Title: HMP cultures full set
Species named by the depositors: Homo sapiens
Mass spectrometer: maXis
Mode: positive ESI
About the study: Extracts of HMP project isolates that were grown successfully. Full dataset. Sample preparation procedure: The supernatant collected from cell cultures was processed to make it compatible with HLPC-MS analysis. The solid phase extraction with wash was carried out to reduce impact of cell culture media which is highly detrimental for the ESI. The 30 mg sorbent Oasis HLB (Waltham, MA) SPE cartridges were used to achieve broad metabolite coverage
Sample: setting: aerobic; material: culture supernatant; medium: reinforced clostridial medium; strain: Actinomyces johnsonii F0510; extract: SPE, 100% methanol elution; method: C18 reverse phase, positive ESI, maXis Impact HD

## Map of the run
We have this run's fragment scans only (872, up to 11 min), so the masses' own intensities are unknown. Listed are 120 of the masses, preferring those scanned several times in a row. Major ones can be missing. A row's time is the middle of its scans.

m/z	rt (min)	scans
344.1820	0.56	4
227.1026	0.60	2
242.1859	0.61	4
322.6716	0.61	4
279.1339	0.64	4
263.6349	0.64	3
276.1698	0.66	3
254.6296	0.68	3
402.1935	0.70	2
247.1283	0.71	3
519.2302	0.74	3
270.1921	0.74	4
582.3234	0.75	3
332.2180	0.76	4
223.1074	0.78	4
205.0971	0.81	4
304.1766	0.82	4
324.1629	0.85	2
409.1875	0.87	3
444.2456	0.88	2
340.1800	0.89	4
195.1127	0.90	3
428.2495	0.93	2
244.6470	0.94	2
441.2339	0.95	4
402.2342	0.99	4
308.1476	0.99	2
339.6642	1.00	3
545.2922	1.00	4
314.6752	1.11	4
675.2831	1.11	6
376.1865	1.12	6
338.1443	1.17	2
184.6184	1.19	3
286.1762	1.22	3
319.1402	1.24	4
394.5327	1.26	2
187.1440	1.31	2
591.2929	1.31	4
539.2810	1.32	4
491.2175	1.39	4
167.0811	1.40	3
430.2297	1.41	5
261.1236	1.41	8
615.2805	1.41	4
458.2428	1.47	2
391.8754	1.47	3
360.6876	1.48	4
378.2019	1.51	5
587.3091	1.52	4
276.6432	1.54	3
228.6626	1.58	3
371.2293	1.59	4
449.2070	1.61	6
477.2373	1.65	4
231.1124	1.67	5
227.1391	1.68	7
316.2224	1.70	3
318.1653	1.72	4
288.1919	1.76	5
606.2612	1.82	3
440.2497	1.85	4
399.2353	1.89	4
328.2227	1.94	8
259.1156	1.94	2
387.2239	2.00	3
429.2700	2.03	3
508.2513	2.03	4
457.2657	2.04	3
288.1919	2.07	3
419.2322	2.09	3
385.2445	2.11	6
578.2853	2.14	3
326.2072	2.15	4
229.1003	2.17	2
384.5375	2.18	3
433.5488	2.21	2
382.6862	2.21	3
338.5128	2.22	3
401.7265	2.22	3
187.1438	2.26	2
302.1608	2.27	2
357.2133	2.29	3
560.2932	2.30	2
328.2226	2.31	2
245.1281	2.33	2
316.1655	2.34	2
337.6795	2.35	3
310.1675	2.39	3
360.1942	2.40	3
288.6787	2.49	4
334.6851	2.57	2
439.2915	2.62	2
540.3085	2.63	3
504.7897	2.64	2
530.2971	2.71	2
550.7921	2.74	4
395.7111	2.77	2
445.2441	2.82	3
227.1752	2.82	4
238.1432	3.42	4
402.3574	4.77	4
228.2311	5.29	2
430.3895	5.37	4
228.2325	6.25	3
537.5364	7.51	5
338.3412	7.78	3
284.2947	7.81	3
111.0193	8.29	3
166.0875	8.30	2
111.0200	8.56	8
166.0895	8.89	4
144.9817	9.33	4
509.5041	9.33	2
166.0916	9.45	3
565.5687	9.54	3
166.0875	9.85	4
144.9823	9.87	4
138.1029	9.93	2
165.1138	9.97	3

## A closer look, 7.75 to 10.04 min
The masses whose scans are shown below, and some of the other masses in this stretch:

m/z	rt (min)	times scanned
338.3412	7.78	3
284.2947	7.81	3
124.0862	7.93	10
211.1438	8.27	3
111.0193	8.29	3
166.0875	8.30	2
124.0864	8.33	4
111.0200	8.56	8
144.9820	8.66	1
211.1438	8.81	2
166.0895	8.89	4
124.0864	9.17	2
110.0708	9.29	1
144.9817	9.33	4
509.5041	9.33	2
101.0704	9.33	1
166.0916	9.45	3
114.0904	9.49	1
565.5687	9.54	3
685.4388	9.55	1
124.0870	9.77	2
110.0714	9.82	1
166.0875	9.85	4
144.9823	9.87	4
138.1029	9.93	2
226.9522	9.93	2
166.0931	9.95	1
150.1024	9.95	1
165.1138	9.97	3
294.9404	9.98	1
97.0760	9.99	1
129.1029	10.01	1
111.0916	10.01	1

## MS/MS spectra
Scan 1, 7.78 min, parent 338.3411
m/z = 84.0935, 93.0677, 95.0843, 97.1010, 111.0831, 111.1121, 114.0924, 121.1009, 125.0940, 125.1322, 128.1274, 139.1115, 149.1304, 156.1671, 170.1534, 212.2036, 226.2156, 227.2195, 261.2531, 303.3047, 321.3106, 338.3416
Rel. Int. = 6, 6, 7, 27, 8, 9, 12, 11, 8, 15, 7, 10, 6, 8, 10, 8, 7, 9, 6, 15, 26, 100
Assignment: Assigned product ions: 303.3047 C22H39+, 97.1010 C7H13+. Likely the lipid FA 22:1 amide (C22H43NO, [M+H]+).

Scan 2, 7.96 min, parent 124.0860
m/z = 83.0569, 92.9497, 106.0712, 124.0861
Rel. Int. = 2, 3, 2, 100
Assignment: Best ion formula, uncertain: C6H10N3+. A better scan would help confirm this.

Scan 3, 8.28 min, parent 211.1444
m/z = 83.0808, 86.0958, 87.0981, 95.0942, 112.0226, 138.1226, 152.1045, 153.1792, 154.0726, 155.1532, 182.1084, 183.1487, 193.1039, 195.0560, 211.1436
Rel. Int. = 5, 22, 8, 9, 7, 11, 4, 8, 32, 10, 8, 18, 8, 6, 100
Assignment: C11H19N2O2+; most likely C11H18N2O2 as [M+H]+. No structure assigned. Likely class: Carboxylic acids and derivatives.
Structure candidates for C11H18N2O2 [M+H]+, most likely first: Cyclo(proline-leucine), CC(C)CC1NC(=O)C2CCCN2C1=O (0.44); something else (0.56)

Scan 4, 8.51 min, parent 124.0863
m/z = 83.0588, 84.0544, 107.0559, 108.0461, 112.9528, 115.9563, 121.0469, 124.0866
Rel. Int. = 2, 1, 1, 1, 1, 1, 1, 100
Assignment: Best ion formula, uncertain: C6H10N3+.

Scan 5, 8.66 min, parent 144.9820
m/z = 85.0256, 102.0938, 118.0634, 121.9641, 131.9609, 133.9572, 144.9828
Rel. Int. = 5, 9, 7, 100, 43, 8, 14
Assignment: Reads as inorganic or metal-containing ion.

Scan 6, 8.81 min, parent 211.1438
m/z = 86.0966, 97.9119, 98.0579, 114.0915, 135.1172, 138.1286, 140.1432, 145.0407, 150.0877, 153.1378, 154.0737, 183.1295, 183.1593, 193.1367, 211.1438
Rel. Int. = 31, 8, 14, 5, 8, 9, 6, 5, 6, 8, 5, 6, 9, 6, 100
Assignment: C11H19N2O2+; most likely C11H18N2O2 as [M+H]+. No structure assigned.

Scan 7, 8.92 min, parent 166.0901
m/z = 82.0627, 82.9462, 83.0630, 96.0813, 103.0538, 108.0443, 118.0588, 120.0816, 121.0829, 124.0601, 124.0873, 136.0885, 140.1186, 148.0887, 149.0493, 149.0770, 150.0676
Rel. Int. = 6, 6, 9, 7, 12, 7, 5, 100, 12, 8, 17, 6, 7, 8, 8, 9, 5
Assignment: Unknown.

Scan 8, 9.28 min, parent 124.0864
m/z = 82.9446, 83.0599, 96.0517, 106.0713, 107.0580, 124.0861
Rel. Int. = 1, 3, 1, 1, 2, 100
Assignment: Composition C6H10N3+; not identified further.

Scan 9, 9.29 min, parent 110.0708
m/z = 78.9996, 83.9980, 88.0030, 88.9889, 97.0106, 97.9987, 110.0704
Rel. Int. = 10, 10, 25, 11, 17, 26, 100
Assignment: C5H8N3+; most likely C5H7N3 as [M+H]+. No structure assigned.

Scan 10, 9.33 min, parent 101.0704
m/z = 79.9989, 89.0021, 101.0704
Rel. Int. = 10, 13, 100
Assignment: Best ion formula, uncertain: C4H9N2O+. A better scan would help confirm this.

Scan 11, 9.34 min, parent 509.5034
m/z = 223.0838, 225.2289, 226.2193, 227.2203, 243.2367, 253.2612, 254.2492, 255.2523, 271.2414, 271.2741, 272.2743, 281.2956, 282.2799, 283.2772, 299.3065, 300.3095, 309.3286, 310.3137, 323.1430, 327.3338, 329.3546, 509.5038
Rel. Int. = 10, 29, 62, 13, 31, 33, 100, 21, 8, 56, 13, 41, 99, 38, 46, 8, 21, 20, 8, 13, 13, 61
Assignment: Composition C32H65N2O2+; not identified further. A better scan would help confirm this.

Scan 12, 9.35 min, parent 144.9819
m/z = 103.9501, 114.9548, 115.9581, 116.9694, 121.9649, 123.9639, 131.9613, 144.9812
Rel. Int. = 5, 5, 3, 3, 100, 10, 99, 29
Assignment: Reads as inorganic or metal-containing ion.

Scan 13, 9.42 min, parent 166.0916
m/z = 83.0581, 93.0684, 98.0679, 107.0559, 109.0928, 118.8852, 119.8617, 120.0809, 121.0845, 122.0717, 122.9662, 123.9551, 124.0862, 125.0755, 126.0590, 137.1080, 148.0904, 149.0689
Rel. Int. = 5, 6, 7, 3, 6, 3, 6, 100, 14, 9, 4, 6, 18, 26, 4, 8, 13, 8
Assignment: Unknown.

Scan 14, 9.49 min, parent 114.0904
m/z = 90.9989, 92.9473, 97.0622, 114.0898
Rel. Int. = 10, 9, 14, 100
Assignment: Composition C6H12NO+; not identified further. A better scan would help confirm this.

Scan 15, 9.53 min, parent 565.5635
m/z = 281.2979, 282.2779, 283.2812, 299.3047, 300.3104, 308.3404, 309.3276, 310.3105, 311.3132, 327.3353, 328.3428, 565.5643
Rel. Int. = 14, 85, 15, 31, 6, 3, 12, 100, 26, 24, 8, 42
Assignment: Likely N-[2-(hexadecanoylamino)ethyl]octadecanamide, CCCCCCCCCCCCCCCCCC(=O)NCCNC(=O)CCCCCCCCCCCCCCC or a close isomer (C36H72N2O2, [M+H]+).

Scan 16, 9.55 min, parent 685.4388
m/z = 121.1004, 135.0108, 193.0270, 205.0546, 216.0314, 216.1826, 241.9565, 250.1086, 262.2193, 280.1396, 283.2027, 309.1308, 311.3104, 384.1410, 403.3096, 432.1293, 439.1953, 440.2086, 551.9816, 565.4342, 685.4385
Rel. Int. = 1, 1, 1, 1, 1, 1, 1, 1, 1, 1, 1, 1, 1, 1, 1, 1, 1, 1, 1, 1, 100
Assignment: Best ion formula, uncertain: C42H63NaO4P+. A better scan would help confirm this.

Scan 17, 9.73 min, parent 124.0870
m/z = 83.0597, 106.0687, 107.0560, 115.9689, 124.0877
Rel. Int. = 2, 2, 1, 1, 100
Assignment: Composition C6H10N3+; not identified further.

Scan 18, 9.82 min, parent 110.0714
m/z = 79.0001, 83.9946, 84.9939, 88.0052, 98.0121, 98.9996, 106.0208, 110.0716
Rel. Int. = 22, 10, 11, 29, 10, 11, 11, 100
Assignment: Best ion formula, uncertain: C5H8N3+. A better scan would help confirm this.

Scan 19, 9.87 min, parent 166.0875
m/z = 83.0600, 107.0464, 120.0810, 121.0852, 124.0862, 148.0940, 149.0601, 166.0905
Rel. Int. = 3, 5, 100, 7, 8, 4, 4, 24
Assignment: Best ion formula, uncertain: C9H12NO2+. A better scan would help confirm this.
Structure candidates for C9H11NO2 [M+H]+, most likely first: Phenylalanine, NC(Cc1ccccc1)C(=O)O (0.41); something else (0.59)

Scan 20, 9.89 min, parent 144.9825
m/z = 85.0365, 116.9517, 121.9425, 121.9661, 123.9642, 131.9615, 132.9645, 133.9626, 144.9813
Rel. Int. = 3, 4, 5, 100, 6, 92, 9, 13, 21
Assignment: Reads as inorganic or metal-containing ion.

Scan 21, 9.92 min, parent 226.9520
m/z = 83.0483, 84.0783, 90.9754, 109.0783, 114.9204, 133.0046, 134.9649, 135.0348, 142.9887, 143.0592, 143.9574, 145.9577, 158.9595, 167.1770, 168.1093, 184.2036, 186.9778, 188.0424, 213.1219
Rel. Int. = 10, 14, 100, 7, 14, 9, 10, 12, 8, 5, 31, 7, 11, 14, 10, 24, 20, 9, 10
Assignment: Reads as salt cluster ion. A better scan would help confirm this.

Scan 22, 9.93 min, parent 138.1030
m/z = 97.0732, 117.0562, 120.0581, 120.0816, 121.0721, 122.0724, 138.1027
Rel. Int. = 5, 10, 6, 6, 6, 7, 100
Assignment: Composition C7H12N3+; not identified further. A better scan would help confirm this.

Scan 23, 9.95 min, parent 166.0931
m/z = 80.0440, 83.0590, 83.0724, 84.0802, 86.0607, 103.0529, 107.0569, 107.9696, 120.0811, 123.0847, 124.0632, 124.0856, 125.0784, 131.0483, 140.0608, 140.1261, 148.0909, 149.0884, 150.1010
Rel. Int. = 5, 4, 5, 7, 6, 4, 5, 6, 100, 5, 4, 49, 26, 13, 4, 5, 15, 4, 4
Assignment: Fragments with one fitting formula: 84.0802 C5H10N+.

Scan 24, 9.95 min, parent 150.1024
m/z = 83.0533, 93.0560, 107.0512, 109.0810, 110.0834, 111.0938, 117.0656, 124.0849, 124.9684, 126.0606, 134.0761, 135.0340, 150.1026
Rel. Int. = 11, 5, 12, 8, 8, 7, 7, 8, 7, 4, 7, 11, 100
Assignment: Best ion formula, uncertain: C8H12N3+. A better scan would help confirm this.

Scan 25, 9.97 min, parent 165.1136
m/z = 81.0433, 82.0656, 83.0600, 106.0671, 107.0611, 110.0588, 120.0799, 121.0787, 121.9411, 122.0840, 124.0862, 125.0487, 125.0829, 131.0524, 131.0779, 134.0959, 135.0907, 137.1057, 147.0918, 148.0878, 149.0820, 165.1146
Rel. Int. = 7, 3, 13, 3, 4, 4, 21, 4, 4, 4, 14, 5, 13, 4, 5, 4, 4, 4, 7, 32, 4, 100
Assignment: Losses from the precursor: NH3 to 148.0878. Fragments with one fitting formula: 134.0959 C9H12N+, 83.0600 C4H7N2+, 82.0656 C5H8N+.

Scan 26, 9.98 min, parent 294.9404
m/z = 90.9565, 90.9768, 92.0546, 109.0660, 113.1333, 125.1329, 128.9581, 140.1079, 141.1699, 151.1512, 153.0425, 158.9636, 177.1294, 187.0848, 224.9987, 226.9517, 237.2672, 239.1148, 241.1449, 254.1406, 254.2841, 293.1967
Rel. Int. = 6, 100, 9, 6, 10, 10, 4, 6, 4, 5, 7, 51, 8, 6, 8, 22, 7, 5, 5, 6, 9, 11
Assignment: Reads as salt cluster ion.

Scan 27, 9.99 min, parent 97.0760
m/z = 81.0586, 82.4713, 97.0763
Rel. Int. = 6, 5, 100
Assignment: Composition C5H9N2+; not identified further. Possibly formed in the source.

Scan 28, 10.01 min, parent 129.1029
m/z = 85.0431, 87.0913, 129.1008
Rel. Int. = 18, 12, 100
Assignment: Best ion formula, uncertain: C6H13N2O+.

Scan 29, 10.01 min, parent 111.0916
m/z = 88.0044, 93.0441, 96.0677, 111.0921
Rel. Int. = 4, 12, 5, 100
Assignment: Composition C6H11N2+; not identified further.

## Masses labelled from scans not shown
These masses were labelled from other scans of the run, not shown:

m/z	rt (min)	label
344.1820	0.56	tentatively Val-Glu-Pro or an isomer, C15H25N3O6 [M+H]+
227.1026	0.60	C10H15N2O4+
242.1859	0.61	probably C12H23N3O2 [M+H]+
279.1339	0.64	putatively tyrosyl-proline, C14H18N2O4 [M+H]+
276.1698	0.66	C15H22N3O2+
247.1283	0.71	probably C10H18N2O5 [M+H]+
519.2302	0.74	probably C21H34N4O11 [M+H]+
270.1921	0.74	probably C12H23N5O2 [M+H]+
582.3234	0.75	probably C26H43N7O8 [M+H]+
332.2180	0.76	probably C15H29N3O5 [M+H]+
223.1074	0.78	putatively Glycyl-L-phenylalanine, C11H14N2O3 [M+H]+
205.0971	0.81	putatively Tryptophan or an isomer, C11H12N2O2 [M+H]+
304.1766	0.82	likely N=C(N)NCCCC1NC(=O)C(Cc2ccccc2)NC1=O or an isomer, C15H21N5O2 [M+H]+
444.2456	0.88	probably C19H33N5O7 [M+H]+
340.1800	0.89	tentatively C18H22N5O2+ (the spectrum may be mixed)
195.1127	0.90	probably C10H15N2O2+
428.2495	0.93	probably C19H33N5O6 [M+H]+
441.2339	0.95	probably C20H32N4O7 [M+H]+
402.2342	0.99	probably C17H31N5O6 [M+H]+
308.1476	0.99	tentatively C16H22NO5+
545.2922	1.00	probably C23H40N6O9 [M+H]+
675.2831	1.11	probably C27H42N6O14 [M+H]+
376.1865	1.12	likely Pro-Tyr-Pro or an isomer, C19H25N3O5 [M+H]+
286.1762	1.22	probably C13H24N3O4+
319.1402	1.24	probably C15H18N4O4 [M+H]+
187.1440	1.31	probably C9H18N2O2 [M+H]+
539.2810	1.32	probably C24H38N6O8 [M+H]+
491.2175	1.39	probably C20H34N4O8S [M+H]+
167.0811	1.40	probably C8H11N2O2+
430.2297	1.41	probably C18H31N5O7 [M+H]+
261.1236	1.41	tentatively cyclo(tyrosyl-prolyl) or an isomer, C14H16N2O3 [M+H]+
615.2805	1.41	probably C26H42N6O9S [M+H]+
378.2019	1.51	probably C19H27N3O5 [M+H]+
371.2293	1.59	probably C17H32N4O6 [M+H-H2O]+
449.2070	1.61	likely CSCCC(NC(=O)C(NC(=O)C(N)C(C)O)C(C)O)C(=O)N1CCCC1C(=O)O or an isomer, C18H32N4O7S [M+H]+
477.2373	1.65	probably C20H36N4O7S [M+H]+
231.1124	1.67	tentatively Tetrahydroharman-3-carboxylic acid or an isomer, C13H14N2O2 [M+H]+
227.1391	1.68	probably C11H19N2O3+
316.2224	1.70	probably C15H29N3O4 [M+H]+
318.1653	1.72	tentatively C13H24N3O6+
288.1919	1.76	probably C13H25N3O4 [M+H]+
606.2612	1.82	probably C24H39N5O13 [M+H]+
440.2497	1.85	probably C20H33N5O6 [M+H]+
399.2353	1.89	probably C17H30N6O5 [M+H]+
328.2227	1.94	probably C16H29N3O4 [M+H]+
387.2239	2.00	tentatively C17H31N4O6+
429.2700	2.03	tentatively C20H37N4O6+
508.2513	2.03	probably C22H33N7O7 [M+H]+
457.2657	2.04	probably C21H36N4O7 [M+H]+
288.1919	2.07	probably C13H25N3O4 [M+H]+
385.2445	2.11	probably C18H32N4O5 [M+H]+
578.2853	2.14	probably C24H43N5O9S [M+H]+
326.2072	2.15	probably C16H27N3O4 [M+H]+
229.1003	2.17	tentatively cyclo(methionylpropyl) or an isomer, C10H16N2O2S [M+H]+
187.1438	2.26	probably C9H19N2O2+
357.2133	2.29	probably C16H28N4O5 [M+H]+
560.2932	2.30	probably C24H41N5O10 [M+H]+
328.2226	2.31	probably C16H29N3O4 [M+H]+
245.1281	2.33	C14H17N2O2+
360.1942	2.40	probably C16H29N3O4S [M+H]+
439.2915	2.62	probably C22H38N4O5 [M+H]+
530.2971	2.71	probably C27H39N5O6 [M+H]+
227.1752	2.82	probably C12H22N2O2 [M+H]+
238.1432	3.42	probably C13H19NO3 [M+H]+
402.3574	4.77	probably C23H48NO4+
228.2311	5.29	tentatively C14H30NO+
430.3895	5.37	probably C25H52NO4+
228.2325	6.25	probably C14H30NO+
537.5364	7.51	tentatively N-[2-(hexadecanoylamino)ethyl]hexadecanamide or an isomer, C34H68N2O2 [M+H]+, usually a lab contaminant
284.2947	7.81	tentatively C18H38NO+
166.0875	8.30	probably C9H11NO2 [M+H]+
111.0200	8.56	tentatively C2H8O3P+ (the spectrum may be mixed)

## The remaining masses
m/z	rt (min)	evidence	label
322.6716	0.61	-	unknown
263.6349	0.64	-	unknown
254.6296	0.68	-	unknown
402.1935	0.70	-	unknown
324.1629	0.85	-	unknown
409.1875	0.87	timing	probably [2M+H]+ of the molecule that gives 205.0971 (putatively Tryptophan or an isomer)
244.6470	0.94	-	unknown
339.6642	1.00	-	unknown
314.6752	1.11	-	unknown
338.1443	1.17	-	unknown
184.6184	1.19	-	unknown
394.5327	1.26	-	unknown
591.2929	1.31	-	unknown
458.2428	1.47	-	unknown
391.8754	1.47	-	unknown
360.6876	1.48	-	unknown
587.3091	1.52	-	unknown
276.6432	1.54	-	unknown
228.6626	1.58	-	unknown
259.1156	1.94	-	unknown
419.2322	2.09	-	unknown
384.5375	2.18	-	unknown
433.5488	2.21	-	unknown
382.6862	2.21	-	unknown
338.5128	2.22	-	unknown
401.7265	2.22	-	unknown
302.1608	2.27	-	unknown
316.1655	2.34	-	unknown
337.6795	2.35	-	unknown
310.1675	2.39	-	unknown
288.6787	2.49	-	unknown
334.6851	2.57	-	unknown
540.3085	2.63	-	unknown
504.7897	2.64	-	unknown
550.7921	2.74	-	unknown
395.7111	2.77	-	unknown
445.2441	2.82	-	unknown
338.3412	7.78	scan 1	likely FA 22:1 amide, C22H43NO [M+H]+, usually a lab contaminant
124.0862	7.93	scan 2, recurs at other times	tentatively C6H10N3+ (perhaps background, or a peak's tail)
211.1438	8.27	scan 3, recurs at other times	probably C11H18N2O2 [M+H]+ (perhaps background, or a peak's tail)
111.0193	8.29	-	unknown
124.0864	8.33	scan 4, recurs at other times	tentatively C6H10N3+ (perhaps background, or a peak's tail)
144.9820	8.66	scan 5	probably an inorganic or metal-containing ion
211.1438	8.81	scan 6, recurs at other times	probably C11H18N2O2 [M+H]+ (perhaps background, or a peak's tail)
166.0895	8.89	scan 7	unknown
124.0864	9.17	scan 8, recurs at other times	probably C6H10N3+ (perhaps background, or a peak's tail)
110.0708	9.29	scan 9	probably C5H7N3 [M+H]+
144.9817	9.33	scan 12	probably an inorganic or metal-containing ion
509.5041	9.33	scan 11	probably C32H65N2O2+
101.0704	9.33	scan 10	tentatively C4H9N2O+
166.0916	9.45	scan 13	unknown
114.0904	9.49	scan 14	probably C6H12NO+
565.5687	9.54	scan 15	likely N-[2-(hexadecanoylamino)ethyl]octadecanamide or an isomer, C36H72N2O2 [M+H]+, usually a lab contaminant
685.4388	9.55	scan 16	tentatively C42H63NaO4P+
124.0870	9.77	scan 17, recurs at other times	probably C6H10N3+ (perhaps background, or a peak's tail)
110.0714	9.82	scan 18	tentatively C5H8N3+
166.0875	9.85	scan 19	tentatively C9H12NO2+
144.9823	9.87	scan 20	probably an inorganic or metal-containing ion
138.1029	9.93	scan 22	probably C7H12N3+
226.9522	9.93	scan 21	probably a salt cluster ion
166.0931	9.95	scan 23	unknown
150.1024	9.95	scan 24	tentatively C8H12N3+
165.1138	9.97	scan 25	unknown
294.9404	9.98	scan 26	probably a salt cluster ion
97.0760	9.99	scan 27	probably C5H9N2+
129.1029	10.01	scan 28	tentatively C6H13N2O+
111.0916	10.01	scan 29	probably C6H11N2+

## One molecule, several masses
- At 0.81 min, 2 masses probably come from one molecule, putatively Tryptophan or an isomer (C11H12N2O2): 205.0971 [M+H]+ and 409.1875 [2M+H]+.